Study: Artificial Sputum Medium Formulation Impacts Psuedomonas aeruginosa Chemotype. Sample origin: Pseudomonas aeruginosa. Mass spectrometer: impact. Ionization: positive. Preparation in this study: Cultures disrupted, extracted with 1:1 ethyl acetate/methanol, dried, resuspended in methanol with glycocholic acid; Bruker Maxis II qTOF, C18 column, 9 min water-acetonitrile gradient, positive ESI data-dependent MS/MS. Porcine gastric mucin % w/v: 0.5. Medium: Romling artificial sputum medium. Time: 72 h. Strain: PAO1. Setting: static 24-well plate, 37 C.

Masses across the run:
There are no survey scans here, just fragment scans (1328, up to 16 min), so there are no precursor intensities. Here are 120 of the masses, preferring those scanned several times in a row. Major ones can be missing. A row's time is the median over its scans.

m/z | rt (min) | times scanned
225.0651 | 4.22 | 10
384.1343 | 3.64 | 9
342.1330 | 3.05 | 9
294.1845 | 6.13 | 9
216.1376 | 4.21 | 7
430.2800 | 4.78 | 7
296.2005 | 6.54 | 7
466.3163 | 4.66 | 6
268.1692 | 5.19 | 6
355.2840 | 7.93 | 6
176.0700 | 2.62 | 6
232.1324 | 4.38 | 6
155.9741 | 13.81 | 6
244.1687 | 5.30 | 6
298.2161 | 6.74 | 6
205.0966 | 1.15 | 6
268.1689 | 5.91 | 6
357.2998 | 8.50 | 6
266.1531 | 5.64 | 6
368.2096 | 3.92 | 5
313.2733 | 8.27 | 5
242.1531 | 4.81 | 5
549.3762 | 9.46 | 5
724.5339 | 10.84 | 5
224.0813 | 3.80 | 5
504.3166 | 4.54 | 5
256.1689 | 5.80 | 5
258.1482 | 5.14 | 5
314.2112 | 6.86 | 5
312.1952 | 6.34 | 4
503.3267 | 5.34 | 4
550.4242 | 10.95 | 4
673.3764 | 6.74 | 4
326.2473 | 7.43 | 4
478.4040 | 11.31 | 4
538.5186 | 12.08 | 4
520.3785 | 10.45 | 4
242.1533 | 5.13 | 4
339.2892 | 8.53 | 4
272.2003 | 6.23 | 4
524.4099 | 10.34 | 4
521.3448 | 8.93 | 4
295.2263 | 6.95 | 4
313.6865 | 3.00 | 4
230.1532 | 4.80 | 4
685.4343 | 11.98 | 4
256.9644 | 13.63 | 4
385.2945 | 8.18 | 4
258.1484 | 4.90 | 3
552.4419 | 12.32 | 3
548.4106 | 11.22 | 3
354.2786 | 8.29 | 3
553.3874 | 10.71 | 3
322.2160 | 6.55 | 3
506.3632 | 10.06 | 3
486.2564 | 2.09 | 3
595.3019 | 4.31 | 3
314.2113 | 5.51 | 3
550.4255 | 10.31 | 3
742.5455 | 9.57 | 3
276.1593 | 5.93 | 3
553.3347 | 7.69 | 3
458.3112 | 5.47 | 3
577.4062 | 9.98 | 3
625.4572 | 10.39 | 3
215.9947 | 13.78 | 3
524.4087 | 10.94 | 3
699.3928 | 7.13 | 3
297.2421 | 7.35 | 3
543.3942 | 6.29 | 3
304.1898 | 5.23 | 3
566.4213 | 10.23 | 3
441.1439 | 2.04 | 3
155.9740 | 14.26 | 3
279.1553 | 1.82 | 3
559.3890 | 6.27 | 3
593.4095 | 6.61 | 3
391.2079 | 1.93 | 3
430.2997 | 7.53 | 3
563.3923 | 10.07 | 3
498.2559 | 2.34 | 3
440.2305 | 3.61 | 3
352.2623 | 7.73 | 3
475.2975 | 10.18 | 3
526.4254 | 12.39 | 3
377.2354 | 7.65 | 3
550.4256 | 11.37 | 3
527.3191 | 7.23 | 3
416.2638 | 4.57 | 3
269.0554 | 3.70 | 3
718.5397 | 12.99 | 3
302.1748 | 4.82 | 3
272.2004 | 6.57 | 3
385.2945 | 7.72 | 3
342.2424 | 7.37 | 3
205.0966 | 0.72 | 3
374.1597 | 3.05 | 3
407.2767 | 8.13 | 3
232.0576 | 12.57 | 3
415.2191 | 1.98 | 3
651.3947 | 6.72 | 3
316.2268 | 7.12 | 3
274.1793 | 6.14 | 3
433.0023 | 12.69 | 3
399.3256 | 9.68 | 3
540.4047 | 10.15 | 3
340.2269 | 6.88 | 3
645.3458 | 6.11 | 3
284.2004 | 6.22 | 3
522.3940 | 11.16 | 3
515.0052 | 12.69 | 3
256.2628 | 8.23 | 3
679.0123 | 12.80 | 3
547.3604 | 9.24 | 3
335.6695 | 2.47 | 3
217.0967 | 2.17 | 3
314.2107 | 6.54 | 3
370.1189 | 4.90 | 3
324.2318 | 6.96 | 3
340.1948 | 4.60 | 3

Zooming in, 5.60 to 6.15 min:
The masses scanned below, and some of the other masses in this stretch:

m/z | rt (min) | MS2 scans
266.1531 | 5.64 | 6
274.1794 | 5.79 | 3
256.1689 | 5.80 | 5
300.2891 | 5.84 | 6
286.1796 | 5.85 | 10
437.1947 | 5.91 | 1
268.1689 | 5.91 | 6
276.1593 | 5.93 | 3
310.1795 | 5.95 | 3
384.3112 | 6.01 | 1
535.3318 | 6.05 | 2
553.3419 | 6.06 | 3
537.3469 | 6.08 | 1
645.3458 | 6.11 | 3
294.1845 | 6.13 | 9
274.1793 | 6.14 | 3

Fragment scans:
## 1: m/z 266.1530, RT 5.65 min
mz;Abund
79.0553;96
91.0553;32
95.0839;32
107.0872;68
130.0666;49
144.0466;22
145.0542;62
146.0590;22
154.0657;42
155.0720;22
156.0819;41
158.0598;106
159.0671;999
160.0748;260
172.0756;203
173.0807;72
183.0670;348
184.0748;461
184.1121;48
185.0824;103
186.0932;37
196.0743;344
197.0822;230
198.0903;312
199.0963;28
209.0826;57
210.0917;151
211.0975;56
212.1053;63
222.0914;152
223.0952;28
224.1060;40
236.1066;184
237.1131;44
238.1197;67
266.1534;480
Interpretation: Formula C18H19NO ([M+H]+), rings plus double bonds: 10. No structure assigned.
Peak assignments:
154.0657 = C11H8N+ loss of C7H12O
158.0598 = C10H8NO+ loss of C8H12
159.0671 = C10H9NO+•
160.0748 = C10H10NO+ loss of C8H10
172.0756 = C11H10NO+ loss of C7H10
183.0670 = C12H9NO+•
184.0748 = C12H10NO+ loss of C6H10
184.1121 = C13H14N+ loss of C5H6O
185.0824 = C12H11NO+•
197.0822 = C13H11NO+•
198.0903 = C13H12NO+ loss of C5H8
210.0917 = C14H12NO+ loss of C4H8
222.0914 = C15H12NO+ loss of C3H8
224.1060 = C15H14NO+ loss of C3H6
236.1066 = C16H14NO+ loss of C2H6
266.1534 = precursor

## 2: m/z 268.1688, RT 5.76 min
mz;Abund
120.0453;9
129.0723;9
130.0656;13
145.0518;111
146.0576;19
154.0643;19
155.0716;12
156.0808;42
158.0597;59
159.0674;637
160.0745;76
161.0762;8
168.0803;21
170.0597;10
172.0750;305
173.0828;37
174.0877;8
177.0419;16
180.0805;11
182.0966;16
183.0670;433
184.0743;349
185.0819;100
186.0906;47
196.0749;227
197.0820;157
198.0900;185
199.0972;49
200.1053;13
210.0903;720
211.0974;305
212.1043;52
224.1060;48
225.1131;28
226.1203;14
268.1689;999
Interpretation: Formula candidates: C18H22NO+ 0.90. If right, neutral C18H21NO, [M+H]+. If C18H22NO+: fragments: 224.1060 C15H14NO+, 210.0903 C14H12NO+, 196.0749 C13H10NO+, 186.0906 C12H12NO+, 172.0750 C11H10NO+, 160.0745 C10H10NO+, 158.0597 C10H8NO+, 156.0808 C11H10N+. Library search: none.

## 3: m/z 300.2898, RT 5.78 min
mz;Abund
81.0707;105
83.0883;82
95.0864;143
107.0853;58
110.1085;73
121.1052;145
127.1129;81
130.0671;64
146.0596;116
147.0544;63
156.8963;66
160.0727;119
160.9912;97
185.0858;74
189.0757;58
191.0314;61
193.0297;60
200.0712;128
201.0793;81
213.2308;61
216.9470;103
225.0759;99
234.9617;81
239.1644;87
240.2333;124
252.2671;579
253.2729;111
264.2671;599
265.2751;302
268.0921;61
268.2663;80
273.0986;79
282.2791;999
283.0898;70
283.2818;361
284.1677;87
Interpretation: A weak lead: SPB 18:1;O2, C18H37NO2, [M+H]+.
Peak assignments:
81.0707 = C6H9+
95.0864 = C7H11+
107.0853 = C8H11+
252.2671 = C17H34N+ loss of CH4O2
264.2671 = C18H34N+ loss of 2 H2O
282.2791 = C18H36NO+ loss of H2O

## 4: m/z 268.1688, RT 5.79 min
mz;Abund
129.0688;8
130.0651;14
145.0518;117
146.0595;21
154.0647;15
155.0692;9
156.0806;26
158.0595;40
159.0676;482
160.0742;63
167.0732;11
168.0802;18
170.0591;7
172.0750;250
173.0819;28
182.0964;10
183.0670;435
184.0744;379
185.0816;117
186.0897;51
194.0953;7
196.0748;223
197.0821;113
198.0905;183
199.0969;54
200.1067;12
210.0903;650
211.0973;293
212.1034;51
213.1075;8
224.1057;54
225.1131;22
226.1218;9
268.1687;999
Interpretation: Formula candidates: C18H22NO+ 0.93. If right, neutral C18H21NO, [M+H]+. If C18H22NO+: assigned ions: 224.1057 C15H14NO+, 210.0903 C14H12NO+, 198.0905 C13H12NO+, 196.0748 C13H10NO+, 172.0750 C11H10NO+, 158.0595 C10H8NO+. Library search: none.

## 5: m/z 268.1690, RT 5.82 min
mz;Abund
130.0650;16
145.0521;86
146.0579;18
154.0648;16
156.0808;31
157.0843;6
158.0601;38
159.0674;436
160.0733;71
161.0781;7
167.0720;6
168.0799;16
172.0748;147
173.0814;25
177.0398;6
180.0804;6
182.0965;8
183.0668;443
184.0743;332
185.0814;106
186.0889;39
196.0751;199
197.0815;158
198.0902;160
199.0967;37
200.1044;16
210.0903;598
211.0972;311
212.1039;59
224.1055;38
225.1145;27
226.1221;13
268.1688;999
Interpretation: Formula candidates: C18H22NO+ 0.90. If right, neutral C18H21NO, [M+H]+. If C18H22NO+: fragments: 224.1055 C15H14NO+, 210.0903 C14H12NO+, 198.0902 C13H12NO+, 196.0751 C13H10NO+, 172.0748 C11H10NO+, 158.0601 C10H8NO+, 156.0808 C11H10N+. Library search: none.

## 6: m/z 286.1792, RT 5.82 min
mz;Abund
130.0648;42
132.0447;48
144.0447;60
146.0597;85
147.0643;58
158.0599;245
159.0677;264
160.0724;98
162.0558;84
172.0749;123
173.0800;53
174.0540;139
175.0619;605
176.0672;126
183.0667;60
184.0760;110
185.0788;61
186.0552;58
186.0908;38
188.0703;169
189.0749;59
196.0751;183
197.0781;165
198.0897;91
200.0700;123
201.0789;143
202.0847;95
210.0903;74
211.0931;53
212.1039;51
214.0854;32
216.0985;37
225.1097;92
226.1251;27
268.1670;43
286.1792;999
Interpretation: Tentatively 1-hydroxy-2-(non-1-en-1-yl)quinolin-4-one, CCCCCCCC=Cc1cc(=O)c2ccccc2n1O (C18H23NO2, [M+H]+).
Peak assignments:
130.0648 = C9H8N+ loss of C9H16O2
132.0447 = C8H6NO+ loss of C10H18O
144.0447 = C9H6NO+ loss of C9H18O
146.0597 = C9H8NO+ loss of C9H16O
158.0599 = C10H8NO+ loss of C8H16O
159.0677 = C10H9NO+•
172.0749 = C11H10NO+ loss of C7H14O
174.0540 = C10H8NO2+ loss of C8H16
175.0619 = C10H9NO2+•
184.0760 = C12H10NO+ loss of C6H14O
186.0552 = C11H8NO2+ loss of C7H16
186.0908 = C12H12NO+ loss of C6H12O
188.0703 = C11H10NO2+ loss of C7H14
200.0700 = C12H10NO2+ loss of C6H14
201.0789 = C12H11NO2+•
214.0854 = C13H12NO2+ loss of C5H12
286.1792 = precursor
Chance of each structure for C18H23NO2 [M+H]+:
1-hydroxy-2-(non-1-en-1-yl)quinolin-4-one, CCCCCCCC=Cc1cc(=O)c2ccccc2n1O (55%)
CCCCCC=CCc1c(C)c(O)c2ccccc2[n+]1[O-] (17%)
other (28%)

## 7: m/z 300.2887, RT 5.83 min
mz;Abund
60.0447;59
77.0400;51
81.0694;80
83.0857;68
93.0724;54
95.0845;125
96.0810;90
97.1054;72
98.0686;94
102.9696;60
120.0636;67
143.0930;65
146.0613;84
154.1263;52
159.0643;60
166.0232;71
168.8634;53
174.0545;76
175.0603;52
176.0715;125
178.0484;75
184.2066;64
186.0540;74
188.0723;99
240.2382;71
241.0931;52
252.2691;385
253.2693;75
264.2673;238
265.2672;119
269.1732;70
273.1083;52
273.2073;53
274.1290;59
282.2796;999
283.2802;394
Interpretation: The ion is C18H38NO2+.
Peak assignments:
60.0447 = C2H6NO+
81.0694 = C6H9+
83.0857 = C6H11+
95.0845 = C7H11+
96.0810 = C6H10N+
184.2066 = C12H26N+ loss of C6H12O2
252.2691 = C17H34N+ loss of CH4O2
264.2673 = C18H34N+ loss of 2 H2O
282.2796 = C18H36NO+ loss of H2O

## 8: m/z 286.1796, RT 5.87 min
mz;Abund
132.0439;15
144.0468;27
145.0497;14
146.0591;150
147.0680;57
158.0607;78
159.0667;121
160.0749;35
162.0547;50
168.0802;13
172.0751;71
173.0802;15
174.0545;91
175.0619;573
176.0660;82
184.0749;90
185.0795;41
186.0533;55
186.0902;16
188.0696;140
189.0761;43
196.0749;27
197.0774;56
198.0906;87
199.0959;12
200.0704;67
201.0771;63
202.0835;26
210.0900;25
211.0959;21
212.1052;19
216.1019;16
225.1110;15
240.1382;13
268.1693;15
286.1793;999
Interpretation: Tentatively 1-hydroxy-2-(non-1-en-1-yl)quinolin-4-one, CCCCCCCC=Cc1cc(=O)c2ccccc2n1O (C18H23NO2, [M+H]+). Class: Quinolines and derivatives.
Peak assignments:
146.0591 = C9H8NO+ loss of C9H16O
158.0607 = C10H8NO+ loss of C8H16O
159.0667 = C10H9NO+•
160.0749 = C10H10NO+ loss of C8H14O
162.0547 = C9H8NO2+ loss of C9H16
172.0751 = C11H10NO+ loss of C7H14O
174.0545 = C10H8NO2+ loss of C8H16
175.0619 = C10H9NO2+•
184.0749 = C12H10NO+ loss of C6H14O
188.0696 = C11H10NO2+ loss of C7H14
198.0906 = C13H12NO+ loss of C5H12O
200.0704 = C12H10NO2+ loss of C6H14
201.0771 = C12H11NO2+•
286.1793 = precursor
Chance of each structure for C18H23NO2 [M+H]+:
1-hydroxy-2-(non-1-en-1-yl)quinolin-4-one, CCCCCCCC=Cc1cc(=O)c2ccccc2n1O (61%)
CCCCCC=CCc1c(C)c(O)c2ccccc2[n+]1[O-] (13%)
other (26%)

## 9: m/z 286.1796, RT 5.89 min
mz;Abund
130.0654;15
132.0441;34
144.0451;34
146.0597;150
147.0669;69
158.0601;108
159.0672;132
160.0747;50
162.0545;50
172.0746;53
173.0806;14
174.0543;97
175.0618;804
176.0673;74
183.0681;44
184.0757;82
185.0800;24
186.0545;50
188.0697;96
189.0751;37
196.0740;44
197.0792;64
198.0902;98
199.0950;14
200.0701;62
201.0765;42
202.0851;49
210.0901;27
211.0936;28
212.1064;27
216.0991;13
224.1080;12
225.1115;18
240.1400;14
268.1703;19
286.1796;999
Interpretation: Tentatively 1-hydroxy-2-(non-1-en-1-yl)quinolin-4-one, CCCCCCCC=Cc1cc(=O)c2ccccc2n1O (C18H23NO2, [M+H]+).
Peak assignments:
132.0441 = C8H6NO+ loss of C10H18O
144.0451 = C9H6NO+ loss of C9H18O
146.0597 = C9H8NO+ loss of C9H16O
158.0601 = C10H8NO+ loss of C8H16O
159.0672 = C10H9NO+•
160.0747 = C10H10NO+ loss of C8H14O
162.0545 = C9H8NO2+ loss of C9H16
172.0746 = C11H10NO+ loss of C7H14O
174.0543 = C10H8NO2+ loss of C8H16
175.0618 = C10H9NO2+•
184.0757 = C12H10NO+ loss of C6H14O
186.0545 = C11H8NO2+ loss of C7H16
188.0697 = C11H10NO2+ loss of C7H14
198.0902 = C13H12NO+ loss of C5H12O
200.0701 = C12H10NO2+ loss of C6H14
202.0851 = C12H12NO2+ loss of C6H12
286.1796 = precursor
Chance of each structure for C18H23NO2 [M+H]+:
1-hydroxy-2-(non-1-en-1-yl)quinolin-4-one, CCCCCCCC=Cc1cc(=O)c2ccccc2n1O (61%)
CCCCCC=CCc1c(C)c(O)c2ccccc2[n+]1[O-] (13%)
other (26%)

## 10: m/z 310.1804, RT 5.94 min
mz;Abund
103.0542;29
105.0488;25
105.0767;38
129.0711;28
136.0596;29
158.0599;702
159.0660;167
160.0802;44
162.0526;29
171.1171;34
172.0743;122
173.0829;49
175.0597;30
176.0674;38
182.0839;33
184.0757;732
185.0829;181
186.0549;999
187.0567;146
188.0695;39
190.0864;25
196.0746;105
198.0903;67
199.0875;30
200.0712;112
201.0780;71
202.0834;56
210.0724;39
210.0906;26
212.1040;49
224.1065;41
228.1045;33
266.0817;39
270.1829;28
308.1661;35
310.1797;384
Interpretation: Formula candidates: C20H24NO2+ 0.72. If C20H24NO2+: assigned product ions: 224.1065 C15H14NO+, 200.0712 C12H10NO2+, 198.0903 C13H12NO+, 196.0746 C13H10NO+, 186.0549 C11H8NO2+, 184.0757 C12H10NO+, 158.0599 C10H8NO+. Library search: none.

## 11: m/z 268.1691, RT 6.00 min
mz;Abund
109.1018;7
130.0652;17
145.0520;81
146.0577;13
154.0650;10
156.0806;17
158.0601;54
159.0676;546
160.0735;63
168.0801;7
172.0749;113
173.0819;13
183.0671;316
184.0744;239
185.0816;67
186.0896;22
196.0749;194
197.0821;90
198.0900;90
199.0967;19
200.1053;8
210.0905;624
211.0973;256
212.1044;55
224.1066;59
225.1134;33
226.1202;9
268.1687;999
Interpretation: Formula candidates: C18H22NO+ 0.83. If right, neutral C18H21NO, [M+H]+. If C18H22NO+: assigned ions: 224.1066 C15H14NO+, 210.0905 C14H12NO+, 196.0749 C13H10NO+, 172.0749 C11H10NO+, 158.0601 C10H8NO+. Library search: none.

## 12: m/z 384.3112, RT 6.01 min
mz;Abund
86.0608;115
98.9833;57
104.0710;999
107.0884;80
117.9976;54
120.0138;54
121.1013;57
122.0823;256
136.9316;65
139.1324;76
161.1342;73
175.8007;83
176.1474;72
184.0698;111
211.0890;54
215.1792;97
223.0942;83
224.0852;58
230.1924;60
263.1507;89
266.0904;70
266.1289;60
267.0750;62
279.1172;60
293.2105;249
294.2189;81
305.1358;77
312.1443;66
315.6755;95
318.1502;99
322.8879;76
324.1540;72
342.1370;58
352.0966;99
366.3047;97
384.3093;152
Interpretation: Tentative composition C22H42NO4+.
Peak assignments:
86.0608 = C4H8NO+
104.0710 = C4H10NO2+
121.1013 = C9H13+
384.3093 = precursor

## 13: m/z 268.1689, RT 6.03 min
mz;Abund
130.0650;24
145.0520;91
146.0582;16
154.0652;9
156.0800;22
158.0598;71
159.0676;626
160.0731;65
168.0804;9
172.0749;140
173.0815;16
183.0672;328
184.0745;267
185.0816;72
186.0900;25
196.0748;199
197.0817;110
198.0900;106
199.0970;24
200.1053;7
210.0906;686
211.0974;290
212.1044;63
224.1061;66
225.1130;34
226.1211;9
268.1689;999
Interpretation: Formula candidates: C18H22NO+ 0.92. If right, neutral C18H21NO, [M+H]+. If C18H22NO+: assigned ions: 224.1061 C15H14NO+, 210.0906 C14H12NO+, 198.0900 C13H12NO+, 196.0748 C13H10NO+, 172.0749 C11H10NO+, 158.0598 C10H8NO+. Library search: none.

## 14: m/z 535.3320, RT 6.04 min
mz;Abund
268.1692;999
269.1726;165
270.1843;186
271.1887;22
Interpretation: Tentative composition C36H43N2O2+. Another ion of the same compound would help confirm this.
Peak assignments:
268.1692 = C18H22NO+
270.1843 = C18H24NO+

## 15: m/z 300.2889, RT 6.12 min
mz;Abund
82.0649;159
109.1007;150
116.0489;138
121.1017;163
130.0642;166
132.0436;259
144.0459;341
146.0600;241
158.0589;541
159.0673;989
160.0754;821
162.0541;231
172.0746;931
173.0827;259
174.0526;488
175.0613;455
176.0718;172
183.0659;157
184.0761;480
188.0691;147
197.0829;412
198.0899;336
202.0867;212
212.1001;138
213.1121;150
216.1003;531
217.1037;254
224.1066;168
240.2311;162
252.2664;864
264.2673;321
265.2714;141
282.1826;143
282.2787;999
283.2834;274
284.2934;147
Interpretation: Neutral losses: H2O to 282.2787, 2 H2O to 264.2673. Small ions: 82.0649 C5H8N+. No confident formula. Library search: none.

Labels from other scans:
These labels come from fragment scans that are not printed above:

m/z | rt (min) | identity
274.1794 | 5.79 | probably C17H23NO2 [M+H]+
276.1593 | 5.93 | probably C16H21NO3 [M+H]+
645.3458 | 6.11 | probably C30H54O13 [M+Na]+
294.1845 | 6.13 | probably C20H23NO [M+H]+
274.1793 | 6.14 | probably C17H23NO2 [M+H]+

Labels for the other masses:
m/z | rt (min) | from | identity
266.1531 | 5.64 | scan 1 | probably C18H19NO [M+H]+
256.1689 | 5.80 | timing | probably [M+H-H2O]+ of the molecule that gives 274.1794 (C17H23NO2)
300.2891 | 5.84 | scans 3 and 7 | tentatively SPB 18:1;O2, C18H37NO2 [M+H]+
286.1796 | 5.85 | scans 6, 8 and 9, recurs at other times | tentatively 1-hydroxy-2-(non-1-en-1-yl)quinolin-4-one, C18H23NO2 [M+H]+ (perhaps background, or a peak's tail)
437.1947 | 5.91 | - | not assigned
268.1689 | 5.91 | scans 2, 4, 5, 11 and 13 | not assigned
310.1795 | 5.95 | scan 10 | not assigned
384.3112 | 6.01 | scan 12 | tentatively C22H42NO4+
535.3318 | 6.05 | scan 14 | tentatively C36H43N2O2+
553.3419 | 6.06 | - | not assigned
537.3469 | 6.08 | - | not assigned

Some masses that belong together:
- At 5.79 min, 2 masses probably come from one molecule, C17H23NO2: 274.1794 [M+H]+ and 256.1689 [M+H-H2O]+.